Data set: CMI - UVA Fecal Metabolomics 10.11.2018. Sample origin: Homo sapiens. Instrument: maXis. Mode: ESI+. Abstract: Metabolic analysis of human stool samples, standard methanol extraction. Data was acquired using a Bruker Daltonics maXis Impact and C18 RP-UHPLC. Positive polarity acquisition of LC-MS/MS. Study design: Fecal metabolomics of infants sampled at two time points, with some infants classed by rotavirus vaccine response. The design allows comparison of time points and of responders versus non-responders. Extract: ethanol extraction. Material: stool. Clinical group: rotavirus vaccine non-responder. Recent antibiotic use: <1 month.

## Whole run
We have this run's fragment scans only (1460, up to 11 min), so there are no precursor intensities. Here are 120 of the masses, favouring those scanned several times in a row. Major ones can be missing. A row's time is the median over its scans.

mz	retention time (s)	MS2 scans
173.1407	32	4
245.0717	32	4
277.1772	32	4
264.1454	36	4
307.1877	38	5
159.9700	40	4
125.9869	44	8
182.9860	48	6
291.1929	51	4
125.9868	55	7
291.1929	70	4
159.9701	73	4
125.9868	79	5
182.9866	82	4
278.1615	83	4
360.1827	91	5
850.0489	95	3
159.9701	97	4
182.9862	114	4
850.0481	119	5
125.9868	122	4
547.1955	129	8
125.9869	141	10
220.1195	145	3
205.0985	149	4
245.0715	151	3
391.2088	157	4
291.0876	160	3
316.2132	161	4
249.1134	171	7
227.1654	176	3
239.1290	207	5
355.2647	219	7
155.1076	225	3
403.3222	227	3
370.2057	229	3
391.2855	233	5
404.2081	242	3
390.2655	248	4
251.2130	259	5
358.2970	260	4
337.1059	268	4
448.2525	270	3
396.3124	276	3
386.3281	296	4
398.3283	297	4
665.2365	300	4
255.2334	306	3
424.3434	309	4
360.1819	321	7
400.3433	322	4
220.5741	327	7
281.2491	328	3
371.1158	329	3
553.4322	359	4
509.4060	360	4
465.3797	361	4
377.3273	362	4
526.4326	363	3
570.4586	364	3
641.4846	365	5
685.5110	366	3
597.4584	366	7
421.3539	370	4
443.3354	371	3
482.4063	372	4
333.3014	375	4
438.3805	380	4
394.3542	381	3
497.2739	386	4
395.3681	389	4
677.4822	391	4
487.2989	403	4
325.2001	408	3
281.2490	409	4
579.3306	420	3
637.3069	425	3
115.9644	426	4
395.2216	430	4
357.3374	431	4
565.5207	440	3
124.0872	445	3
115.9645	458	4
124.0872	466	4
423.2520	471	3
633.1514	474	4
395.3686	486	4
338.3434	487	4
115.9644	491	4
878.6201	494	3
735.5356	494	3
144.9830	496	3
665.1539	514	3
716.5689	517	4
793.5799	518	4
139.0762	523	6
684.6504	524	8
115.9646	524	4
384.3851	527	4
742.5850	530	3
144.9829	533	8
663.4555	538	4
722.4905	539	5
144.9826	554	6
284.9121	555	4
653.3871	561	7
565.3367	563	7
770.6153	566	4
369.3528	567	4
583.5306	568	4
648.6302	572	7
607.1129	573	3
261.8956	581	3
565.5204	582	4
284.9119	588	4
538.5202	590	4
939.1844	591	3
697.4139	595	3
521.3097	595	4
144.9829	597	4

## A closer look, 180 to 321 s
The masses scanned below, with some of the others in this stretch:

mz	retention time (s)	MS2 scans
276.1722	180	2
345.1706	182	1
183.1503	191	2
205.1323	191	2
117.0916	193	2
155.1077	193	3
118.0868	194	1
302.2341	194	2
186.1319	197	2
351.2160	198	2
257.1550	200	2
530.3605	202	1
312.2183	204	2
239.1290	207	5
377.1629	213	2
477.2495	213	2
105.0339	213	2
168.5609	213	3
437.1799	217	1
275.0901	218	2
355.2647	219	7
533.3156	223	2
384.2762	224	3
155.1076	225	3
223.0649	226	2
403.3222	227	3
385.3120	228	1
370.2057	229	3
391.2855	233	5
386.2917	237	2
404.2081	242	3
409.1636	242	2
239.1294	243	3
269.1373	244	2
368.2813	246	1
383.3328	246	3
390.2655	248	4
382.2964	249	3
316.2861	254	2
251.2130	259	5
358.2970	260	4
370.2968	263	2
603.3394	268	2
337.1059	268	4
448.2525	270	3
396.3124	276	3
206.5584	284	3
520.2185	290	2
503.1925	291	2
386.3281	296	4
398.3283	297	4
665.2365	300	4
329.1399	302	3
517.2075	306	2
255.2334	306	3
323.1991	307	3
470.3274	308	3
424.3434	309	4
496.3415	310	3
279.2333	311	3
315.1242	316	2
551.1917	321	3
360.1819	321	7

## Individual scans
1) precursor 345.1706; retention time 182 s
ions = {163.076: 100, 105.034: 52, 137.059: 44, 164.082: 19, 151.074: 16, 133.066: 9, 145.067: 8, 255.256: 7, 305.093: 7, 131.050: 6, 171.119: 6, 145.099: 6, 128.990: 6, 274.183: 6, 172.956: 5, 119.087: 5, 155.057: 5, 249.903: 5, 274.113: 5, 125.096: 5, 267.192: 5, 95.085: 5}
Composition C20H25O5+; not identified further. Estimated probability 1.00.
Chance of each structure:
  Secoisolariciresinol, COc1cc(CC(CO)C(CO)Cc2ccc(O)c(OC)c2)ccc1O as [M+H-H2O]+ 26%
  3,4-Divanillyltetrahydrofuran, COc1cc(CC2COCC2Cc2ccc(O)c(OC)c2)ccc1O as [M+H]+ 11%
  none of these 63%
Peak formulas, by exact mass:
  105.034 C7H5O+
  125.096 C8H13O+
  131.050 C9H7O+
  133.066 C9H9O+
  137.059 C8H9O2+
  163.076 C10H11O2+ loss of C10H14O3

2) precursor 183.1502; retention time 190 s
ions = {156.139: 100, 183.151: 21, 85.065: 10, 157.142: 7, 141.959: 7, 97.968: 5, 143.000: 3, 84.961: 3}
Likely formula C10H18N2O ([M+H]+, ion C10H19N2O+). Estimated probability 0.93.
Chance of each structure for C10H18N2O [M+H]+:
  2-methyl-2-(oxolan-2-ylmethylamino)butanenitrile, CCC(C)(C#N)NCC1CCCO1 4%
  2-(oxolan-2-ylmethylamino)pentanenitrile, CCCC(C#N)NCC1CCCO1 3%
  CN(CC1CCCO1)C(C)(C)C#N 3%
  none of these 90%
Peak formulas, by exact mass:
  85.065 C5H9O+ loss of C5H10N2
  156.139 C9H18NO+ loss of HCN
  183.151 C10H19N2O+ precursor

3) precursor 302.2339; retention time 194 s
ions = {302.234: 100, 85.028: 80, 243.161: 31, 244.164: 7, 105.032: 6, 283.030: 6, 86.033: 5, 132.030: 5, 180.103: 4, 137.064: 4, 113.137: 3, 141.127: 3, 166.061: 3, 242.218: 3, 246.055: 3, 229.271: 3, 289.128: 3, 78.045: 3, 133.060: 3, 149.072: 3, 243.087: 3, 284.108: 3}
Composition C16H32NO4+; not identified further. Estimated probability 0.99.
Peak formulas, by exact mass:
  85.028 C4H5O2+
  132.030 C4H6NO4+ loss of C12H26
  141.127 C9H17O+ loss of C7H15NO3
  302.234 C16H32NO4+ precursor

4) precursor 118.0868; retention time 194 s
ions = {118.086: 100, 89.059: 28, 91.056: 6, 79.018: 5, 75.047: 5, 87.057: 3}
Composition C5H12NO2+; not identified further. Estimated probability 1.00.
Peak formulas, by exact mass:
  89.059 C4H9O2+ loss of CH3N
  118.086 C5H12NO2+ precursor

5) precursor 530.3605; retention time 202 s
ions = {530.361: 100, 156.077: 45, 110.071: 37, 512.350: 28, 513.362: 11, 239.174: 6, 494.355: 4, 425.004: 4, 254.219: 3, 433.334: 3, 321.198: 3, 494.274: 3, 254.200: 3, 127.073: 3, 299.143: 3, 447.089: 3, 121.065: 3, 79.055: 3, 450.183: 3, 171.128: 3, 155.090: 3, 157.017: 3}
Tentatively His-CDCA, CC(CCC(=O)NC(Cc1cnc[nH]1)C(=O)O)C1CCC2C3C(O)CC4CC(O)CCC4(C)C3CCC12C or a related isomer (C30H47N3O5, [M+H]+). Estimated probability 0.56. Class: Steroids and steroid derivatives.
Chance of each structure for C30H47N3O5 [M+H]+:
  His-CDCA, CC(CCC(=O)NC(Cc1cnc[nH]1)C(=O)O)C1CCC2C3C(O)CC4CC(O)CCC4(C)C3CCC12C 10%
  none of these 90%
Peak formulas, by exact mass:
  79.055 C6H7+
  110.071 C5H8N3+
  121.065 C8H9O+
  156.077 C6H10N3O2+
  433.334 C27H45O4+ loss of C3H3N3O
  512.350 C30H46N3O4+ loss of H2O
  530.361 C30H48N3O5+ precursor

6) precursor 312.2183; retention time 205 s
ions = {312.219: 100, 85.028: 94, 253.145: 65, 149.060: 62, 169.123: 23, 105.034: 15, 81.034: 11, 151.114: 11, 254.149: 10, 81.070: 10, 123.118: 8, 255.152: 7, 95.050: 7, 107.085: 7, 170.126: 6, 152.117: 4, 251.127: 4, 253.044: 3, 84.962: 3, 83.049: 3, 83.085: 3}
[M+H]+ of CAR 10:2, C17H29NO4 (rule-based lipid annotation).
Peak formulas, by exact mass:
  81.034 C5H5O+
  81.070 C6H9+
  85.028 C4H5O2+
  95.050 C6H7O+
  105.034 C7H5O+
  107.085 C8H11+
  123.118 C9H15+ loss of C8H15NO4
  149.060 C9H9O2+
  169.123 C10H17O2+ loss of C7H13NO2
  253.145 C14H21O4+ loss of C3H9N
  312.219 C17H30NO4+ precursor

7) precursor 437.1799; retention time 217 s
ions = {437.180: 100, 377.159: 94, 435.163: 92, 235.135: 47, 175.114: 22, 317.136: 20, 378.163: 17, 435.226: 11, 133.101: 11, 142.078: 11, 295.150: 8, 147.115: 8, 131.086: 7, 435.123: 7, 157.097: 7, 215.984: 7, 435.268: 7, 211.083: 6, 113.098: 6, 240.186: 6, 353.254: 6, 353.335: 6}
Likely formula C20H30O9 ([M+Na]+, ion C20H30NaO9+).

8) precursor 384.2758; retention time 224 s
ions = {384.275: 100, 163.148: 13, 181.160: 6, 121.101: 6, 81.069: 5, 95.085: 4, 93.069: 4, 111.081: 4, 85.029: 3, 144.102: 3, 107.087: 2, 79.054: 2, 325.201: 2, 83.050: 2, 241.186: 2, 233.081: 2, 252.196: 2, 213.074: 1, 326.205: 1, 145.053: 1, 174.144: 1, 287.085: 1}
Composition C21H38NO5+; not identified further. Estimated probability 0.98.
Peak formulas, by exact mass:
  79.054 C6H7+
  81.069 C6H9+
  83.050 C5H7O+
  85.029 C4H5O2+
  95.085 C7H11+
  107.087 C8H11+
  111.081 C7H11O+
  121.101 C9H13+
  144.102 C7H14NO2+
  145.053 C9H7NO+•
  163.148 C12H19+
  181.160 C12H21O+
  252.196 C15H26NO2+ loss of C6H12O3
  325.201 C18H29O5+ loss of C3H9N
  384.275 C21H38NO5+ precursor

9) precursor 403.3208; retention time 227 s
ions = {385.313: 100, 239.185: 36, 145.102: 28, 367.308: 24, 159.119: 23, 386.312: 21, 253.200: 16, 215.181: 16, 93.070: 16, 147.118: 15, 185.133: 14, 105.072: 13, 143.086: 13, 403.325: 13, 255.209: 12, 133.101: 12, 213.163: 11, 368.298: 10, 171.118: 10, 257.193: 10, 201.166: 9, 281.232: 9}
Composition C26H43O3+; not identified further. This scan alone may not settle the call. Estimated probability 0.96.
Peak formulas, by exact mass:
  93.070 C7H9+
  133.101 C10H13+
  143.086 C11H11+
  145.102 C11H13+
  147.118 C11H15+
  171.118 C13H15+
  185.133 C14H17+
  213.163 C16H21+ loss of C10H22O3
  385.313 C26H41O2+ loss of H2O
  403.325 C26H43O3+ precursor

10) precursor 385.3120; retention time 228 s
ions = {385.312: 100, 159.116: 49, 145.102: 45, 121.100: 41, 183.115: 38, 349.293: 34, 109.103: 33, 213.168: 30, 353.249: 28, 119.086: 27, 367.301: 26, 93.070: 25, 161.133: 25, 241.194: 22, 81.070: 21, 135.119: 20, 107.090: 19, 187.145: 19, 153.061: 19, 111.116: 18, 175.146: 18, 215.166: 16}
Tentative composition C26H41O2+.

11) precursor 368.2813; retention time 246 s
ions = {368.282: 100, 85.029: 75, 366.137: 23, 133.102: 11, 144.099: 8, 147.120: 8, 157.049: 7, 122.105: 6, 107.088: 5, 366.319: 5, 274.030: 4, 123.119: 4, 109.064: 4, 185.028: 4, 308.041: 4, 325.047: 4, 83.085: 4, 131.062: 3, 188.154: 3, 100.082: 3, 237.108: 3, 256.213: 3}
Composition C21H38NO4+; not identified further. Estimated probability 0.95. Class: Fatty Acyls.
Peak formulas, by exact mass:
  83.085 C6H11+
  85.029 C4H5O2+
  109.064 C7H9O+
  133.102 C10H13+
  157.049 C7H9O4+
  368.282 C21H38NO4+ precursor

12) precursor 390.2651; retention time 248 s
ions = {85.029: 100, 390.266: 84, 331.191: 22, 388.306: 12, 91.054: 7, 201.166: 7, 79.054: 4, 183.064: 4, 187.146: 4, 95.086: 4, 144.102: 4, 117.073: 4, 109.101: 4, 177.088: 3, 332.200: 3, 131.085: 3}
Composition C23H36NO4+; not identified further. Estimated probability 1.00.
Peak formulas, by exact mass:
  79.054 C6H7+
  85.029 C4H5O2+
  91.054 C7H7+
  95.086 C7H11+
  331.191 C20H27O4+ loss of C3H9N
  390.266 C23H36NO4+ precursor

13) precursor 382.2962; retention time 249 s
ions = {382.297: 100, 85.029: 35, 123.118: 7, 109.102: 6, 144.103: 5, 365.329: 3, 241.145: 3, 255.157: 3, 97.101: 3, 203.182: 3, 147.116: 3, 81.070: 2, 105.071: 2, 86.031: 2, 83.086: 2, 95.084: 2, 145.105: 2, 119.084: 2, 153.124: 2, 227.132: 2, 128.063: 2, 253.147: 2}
Composition C22H40NO4+; not identified further. Estimated probability 1.00.
Peak formulas, by exact mass:
  81.070 C6H9+
  83.086 C6H11+
  85.029 C4H5O2+
  97.101 C7H13+
  109.102 C8H13+
  123.118 C9H15+
  144.103 C7H14NO2+
  241.145 C13H21O4+ loss of C9H19N
  382.297 C22H40NO4+ precursor

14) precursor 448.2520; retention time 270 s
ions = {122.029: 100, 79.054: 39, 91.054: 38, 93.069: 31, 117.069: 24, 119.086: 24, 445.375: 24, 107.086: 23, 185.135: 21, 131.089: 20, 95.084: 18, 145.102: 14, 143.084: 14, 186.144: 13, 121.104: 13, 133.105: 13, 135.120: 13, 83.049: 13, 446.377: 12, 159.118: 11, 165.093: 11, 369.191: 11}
Tentative composition C25H38NO4S+. This scan alone may not settle the call.

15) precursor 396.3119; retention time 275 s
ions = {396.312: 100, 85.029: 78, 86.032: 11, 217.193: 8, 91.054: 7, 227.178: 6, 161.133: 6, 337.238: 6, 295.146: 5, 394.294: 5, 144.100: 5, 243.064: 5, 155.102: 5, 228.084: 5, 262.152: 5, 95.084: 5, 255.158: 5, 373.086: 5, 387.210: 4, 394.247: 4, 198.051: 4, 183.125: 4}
Composition C23H42NO4+; not identified further. Estimated probability 0.93. Class: Fatty Acyls.
Peak formulas, by exact mass:
  85.029 C4H5O2+
  91.054 C7H7+
  161.133 C12H17+
  255.158 C14H23O4+ loss of C9H19N
  337.238 C20H33O4+ loss of C3H9N
  396.312 C23H42NO4+ precursor

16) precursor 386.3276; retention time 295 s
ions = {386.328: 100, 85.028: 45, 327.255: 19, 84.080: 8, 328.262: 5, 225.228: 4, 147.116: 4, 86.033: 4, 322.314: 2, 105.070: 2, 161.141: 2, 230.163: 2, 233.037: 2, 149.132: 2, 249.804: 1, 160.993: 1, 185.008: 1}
Composition C22H44NO4+; not identified further. Estimated probability 0.92. Class: Fatty Acyls.
Peak formulas, by exact mass:
  84.080 C5H10N+
  85.028 C4H5O2+
  105.070 C8H9+
  327.255 C19H35O4+ loss of C3H9N
  386.328 C22H44NO4+ precursor

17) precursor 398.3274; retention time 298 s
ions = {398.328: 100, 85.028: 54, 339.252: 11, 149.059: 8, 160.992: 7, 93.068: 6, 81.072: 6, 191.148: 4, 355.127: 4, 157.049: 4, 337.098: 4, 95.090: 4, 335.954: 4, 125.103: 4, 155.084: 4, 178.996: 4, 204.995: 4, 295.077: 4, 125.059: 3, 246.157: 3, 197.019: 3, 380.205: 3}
Composition C23H44NO4+; not identified further. Estimated probability 0.93.
Peak formulas, by exact mass:
  85.028 C4H5O2+
  149.059 C9H9O2+
  157.049 C7H9O4+
  339.252 C20H35O4+ loss of C3H9N
  398.328 C23H44NO4+ precursor

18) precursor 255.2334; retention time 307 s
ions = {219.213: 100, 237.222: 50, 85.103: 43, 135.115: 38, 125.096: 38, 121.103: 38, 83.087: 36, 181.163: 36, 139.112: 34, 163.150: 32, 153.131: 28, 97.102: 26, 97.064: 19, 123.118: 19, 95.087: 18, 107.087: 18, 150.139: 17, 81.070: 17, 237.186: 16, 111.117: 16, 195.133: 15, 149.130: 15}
Composition C16H31O2+; not identified further.

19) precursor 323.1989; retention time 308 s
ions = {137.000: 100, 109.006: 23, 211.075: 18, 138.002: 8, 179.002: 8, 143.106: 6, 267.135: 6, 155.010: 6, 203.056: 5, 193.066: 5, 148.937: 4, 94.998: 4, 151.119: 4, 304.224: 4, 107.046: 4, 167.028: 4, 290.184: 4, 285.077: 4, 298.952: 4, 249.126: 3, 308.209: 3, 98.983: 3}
Likely formula C15H31O5P ([M+H]+, ion C15H32O5P+). This scan alone may not settle the call. Estimated probability 0.74.
Peak formulas, by exact mass:
  109.006 C2H6O3P+
  137.000 C3H6O4P+ loss of C12H26O

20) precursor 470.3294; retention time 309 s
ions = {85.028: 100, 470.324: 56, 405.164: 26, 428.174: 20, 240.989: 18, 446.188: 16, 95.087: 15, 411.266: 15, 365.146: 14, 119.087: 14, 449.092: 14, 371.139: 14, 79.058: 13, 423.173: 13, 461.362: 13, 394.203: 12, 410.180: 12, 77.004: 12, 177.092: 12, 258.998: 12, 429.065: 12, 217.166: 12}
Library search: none. No confident formula. Fragments with one fitting formula: 85.028 C4H5O2+.

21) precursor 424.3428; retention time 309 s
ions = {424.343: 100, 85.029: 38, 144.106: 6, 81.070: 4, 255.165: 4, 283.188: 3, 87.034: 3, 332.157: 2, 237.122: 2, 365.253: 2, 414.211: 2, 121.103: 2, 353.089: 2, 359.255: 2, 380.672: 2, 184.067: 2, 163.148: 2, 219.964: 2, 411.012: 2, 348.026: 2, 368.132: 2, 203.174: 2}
Composition C25H46NO4+; not identified further. Estimated probability 0.99. Class: Fatty Acyls.
Peak formulas, by exact mass:
  81.070 C6H9+
  85.029 C4H5O2+
  163.148 C12H19+
  424.343 C25H46NO4+ precursor

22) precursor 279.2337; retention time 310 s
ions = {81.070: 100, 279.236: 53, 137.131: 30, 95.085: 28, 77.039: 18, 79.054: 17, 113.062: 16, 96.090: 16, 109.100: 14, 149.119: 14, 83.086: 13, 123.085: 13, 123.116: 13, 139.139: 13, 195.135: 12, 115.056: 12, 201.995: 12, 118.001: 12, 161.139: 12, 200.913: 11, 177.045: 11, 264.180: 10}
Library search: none. Candidate ion formulas, none certain: C18H31O2+ 0.10. Fragments with one fitting formula: 83.086 C6H11+, 81.070 C6H9+, 79.054 C6H7+, 77.039 C6H5+.

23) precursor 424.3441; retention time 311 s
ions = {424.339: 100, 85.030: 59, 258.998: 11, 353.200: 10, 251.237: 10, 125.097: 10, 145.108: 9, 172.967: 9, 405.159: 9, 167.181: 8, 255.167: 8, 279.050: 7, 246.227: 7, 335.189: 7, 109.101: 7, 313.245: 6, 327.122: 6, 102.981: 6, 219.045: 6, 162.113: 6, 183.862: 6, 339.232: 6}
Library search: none. No confident formula. Fragments with one fitting formula: 125.097 C8H13O+, 109.101 C8H13+.

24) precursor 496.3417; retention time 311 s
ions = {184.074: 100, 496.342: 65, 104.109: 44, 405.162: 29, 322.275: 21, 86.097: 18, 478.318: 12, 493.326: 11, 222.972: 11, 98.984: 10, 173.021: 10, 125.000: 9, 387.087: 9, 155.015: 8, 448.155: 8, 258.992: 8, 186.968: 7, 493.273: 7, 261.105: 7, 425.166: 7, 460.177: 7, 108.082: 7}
Composition C24H51NO7P+; not identified further.

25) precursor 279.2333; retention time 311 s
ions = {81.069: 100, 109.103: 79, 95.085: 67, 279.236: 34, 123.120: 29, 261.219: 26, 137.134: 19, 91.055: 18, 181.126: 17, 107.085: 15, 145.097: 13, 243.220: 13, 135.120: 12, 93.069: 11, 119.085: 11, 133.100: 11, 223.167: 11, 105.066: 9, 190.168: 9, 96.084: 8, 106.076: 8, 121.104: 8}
Composition C18H31O2+; not identified further. This scan alone may not settle the call.

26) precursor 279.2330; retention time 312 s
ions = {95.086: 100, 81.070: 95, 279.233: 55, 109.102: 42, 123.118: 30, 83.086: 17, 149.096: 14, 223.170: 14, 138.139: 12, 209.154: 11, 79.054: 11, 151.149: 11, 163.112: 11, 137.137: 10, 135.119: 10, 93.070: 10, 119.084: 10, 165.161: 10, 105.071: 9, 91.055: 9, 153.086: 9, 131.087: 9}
Composition C18H31O2+; not identified further. Estimated probability 1.00. Class: Fatty Acyls.
Peak formulas, by exact mass:
  79.054 C6H7+
  81.070 C6H9+ loss of C12H22O2
  83.086 C6H11+ loss of C12H20O2
  91.055 C7H7+ loss of C11H24O2
  93.070 C7H9+ loss of C11H22O2
  95.086 C7H11+ loss of C11H20O2
  105.071 C8H9+ loss of C10H22O2
  109.102 C8H13+ loss of C10H18O2
  123.118 C9H15+ loss of C9H16O2
  131.087 C10H11+
  149.096 C10H13O+ loss of C8H18O
  151.149 C11H19+ loss of C7H12O2
  163.112 C11H15O+ loss of C7H16O
  209.154 C13H21O2+ loss of C5H10
  223.170 C14H23O2+ loss of C4H8
  279.233 C18H31O2+ precursor

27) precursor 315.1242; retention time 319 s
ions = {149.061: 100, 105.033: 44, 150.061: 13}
[M+H]+ of C18H18O5, probably Diethylene glycol dibenzoate, O=C(OCCOCCOC(=O)c1ccccc1)c1ccccc1. This scan alone may not settle the call. Estimated probability 0.87.
Chance of each structure for C18H18O5 [M+H]+:
  Diethylene glycol dibenzoate, O=C(OCCOCCOC(=O)c1ccccc1)c1ccccc1 87%
  none of these 13%
Peak formulas, by exact mass:
  105.033 C7H5O+ benzoyl
  149.061 C9H9O2+ (*CCOC(=O)c1ccccc1)

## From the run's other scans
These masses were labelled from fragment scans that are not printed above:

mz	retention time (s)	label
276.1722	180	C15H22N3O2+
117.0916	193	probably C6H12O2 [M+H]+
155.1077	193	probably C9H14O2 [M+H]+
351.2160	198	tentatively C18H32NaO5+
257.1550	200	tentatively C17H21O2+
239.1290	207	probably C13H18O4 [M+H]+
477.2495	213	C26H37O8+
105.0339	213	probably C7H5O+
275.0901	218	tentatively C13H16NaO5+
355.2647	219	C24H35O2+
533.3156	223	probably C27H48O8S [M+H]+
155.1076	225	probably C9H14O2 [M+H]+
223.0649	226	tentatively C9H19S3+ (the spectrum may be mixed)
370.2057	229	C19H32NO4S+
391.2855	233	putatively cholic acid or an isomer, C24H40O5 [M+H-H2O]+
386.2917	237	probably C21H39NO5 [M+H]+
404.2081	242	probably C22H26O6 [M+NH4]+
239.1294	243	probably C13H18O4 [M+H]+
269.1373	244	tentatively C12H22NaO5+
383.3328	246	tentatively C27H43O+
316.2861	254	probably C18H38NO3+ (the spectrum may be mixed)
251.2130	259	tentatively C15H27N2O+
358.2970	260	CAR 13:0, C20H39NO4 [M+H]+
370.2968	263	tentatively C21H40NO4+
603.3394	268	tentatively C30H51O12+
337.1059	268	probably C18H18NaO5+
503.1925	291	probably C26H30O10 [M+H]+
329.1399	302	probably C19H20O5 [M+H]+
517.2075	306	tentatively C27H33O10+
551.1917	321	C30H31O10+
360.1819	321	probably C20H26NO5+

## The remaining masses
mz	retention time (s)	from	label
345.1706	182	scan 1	C20H25O5+
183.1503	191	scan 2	probably C10H18N2O [M+H]+
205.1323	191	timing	probably [M+Na]+ of the molecule that gives 183.1503 (C10H18N2O)
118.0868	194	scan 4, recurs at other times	C5H12NO2+ (perhaps background, or a peak's tail)
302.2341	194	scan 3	C16H32NO4+
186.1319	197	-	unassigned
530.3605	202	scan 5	tentatively His-CDCA or an isomer, C30H47N3O5 [M+H]+
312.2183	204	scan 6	CAR 10:2, C17H29NO4 [M+H]+
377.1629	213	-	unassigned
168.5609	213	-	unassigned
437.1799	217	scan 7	probably C20H30O9 [M+Na]+
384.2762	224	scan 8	C21H38NO5+
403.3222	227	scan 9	probably C26H43O3+
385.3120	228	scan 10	tentatively C26H41O2+
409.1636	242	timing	probably [M+Na]+ of the molecule that gives 404.2081 (C22H26O6)
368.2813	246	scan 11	C21H38NO4+
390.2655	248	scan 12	C23H36NO4+
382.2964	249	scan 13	C22H40NO4+
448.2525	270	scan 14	tentatively C25H38NO4S+
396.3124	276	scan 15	C23H42NO4+
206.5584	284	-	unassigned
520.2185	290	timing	probably [M+NH4]+ of the molecule that gives 503.1925 (C26H30O10)
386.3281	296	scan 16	C22H44NO4+
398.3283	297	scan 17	C23H44NO4+
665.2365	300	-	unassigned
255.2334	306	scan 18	probably C16H31O2+
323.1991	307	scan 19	probably C15H31O5P [M+H]+
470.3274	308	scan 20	unassigned
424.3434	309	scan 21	C25H46NO4+
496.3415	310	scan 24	probably C24H51NO7P+
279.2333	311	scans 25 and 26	probably C18H31O2+
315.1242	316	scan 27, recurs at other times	likely Diethylene glycol dibenzoate, C18H18O5 [M+H]+, usually a lab contaminant (perhaps background, or a peak's tail)

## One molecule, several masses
- At 191 s, 2 masses probably come from one molecule, C10H18N2O: 183.1503 [M+H]+ and 205.1323 [M+Na]+.
- At 242 s, 2 masses probably come from one molecule, C22H26O6: 404.2081 [M+NH4]+ and 409.1636 [M+Na]+.
- At 291 s, 2 masses probably come from one molecule, C26H30O10: 503.1925 [M+H]+ and 520.2185 [M+NH4]+.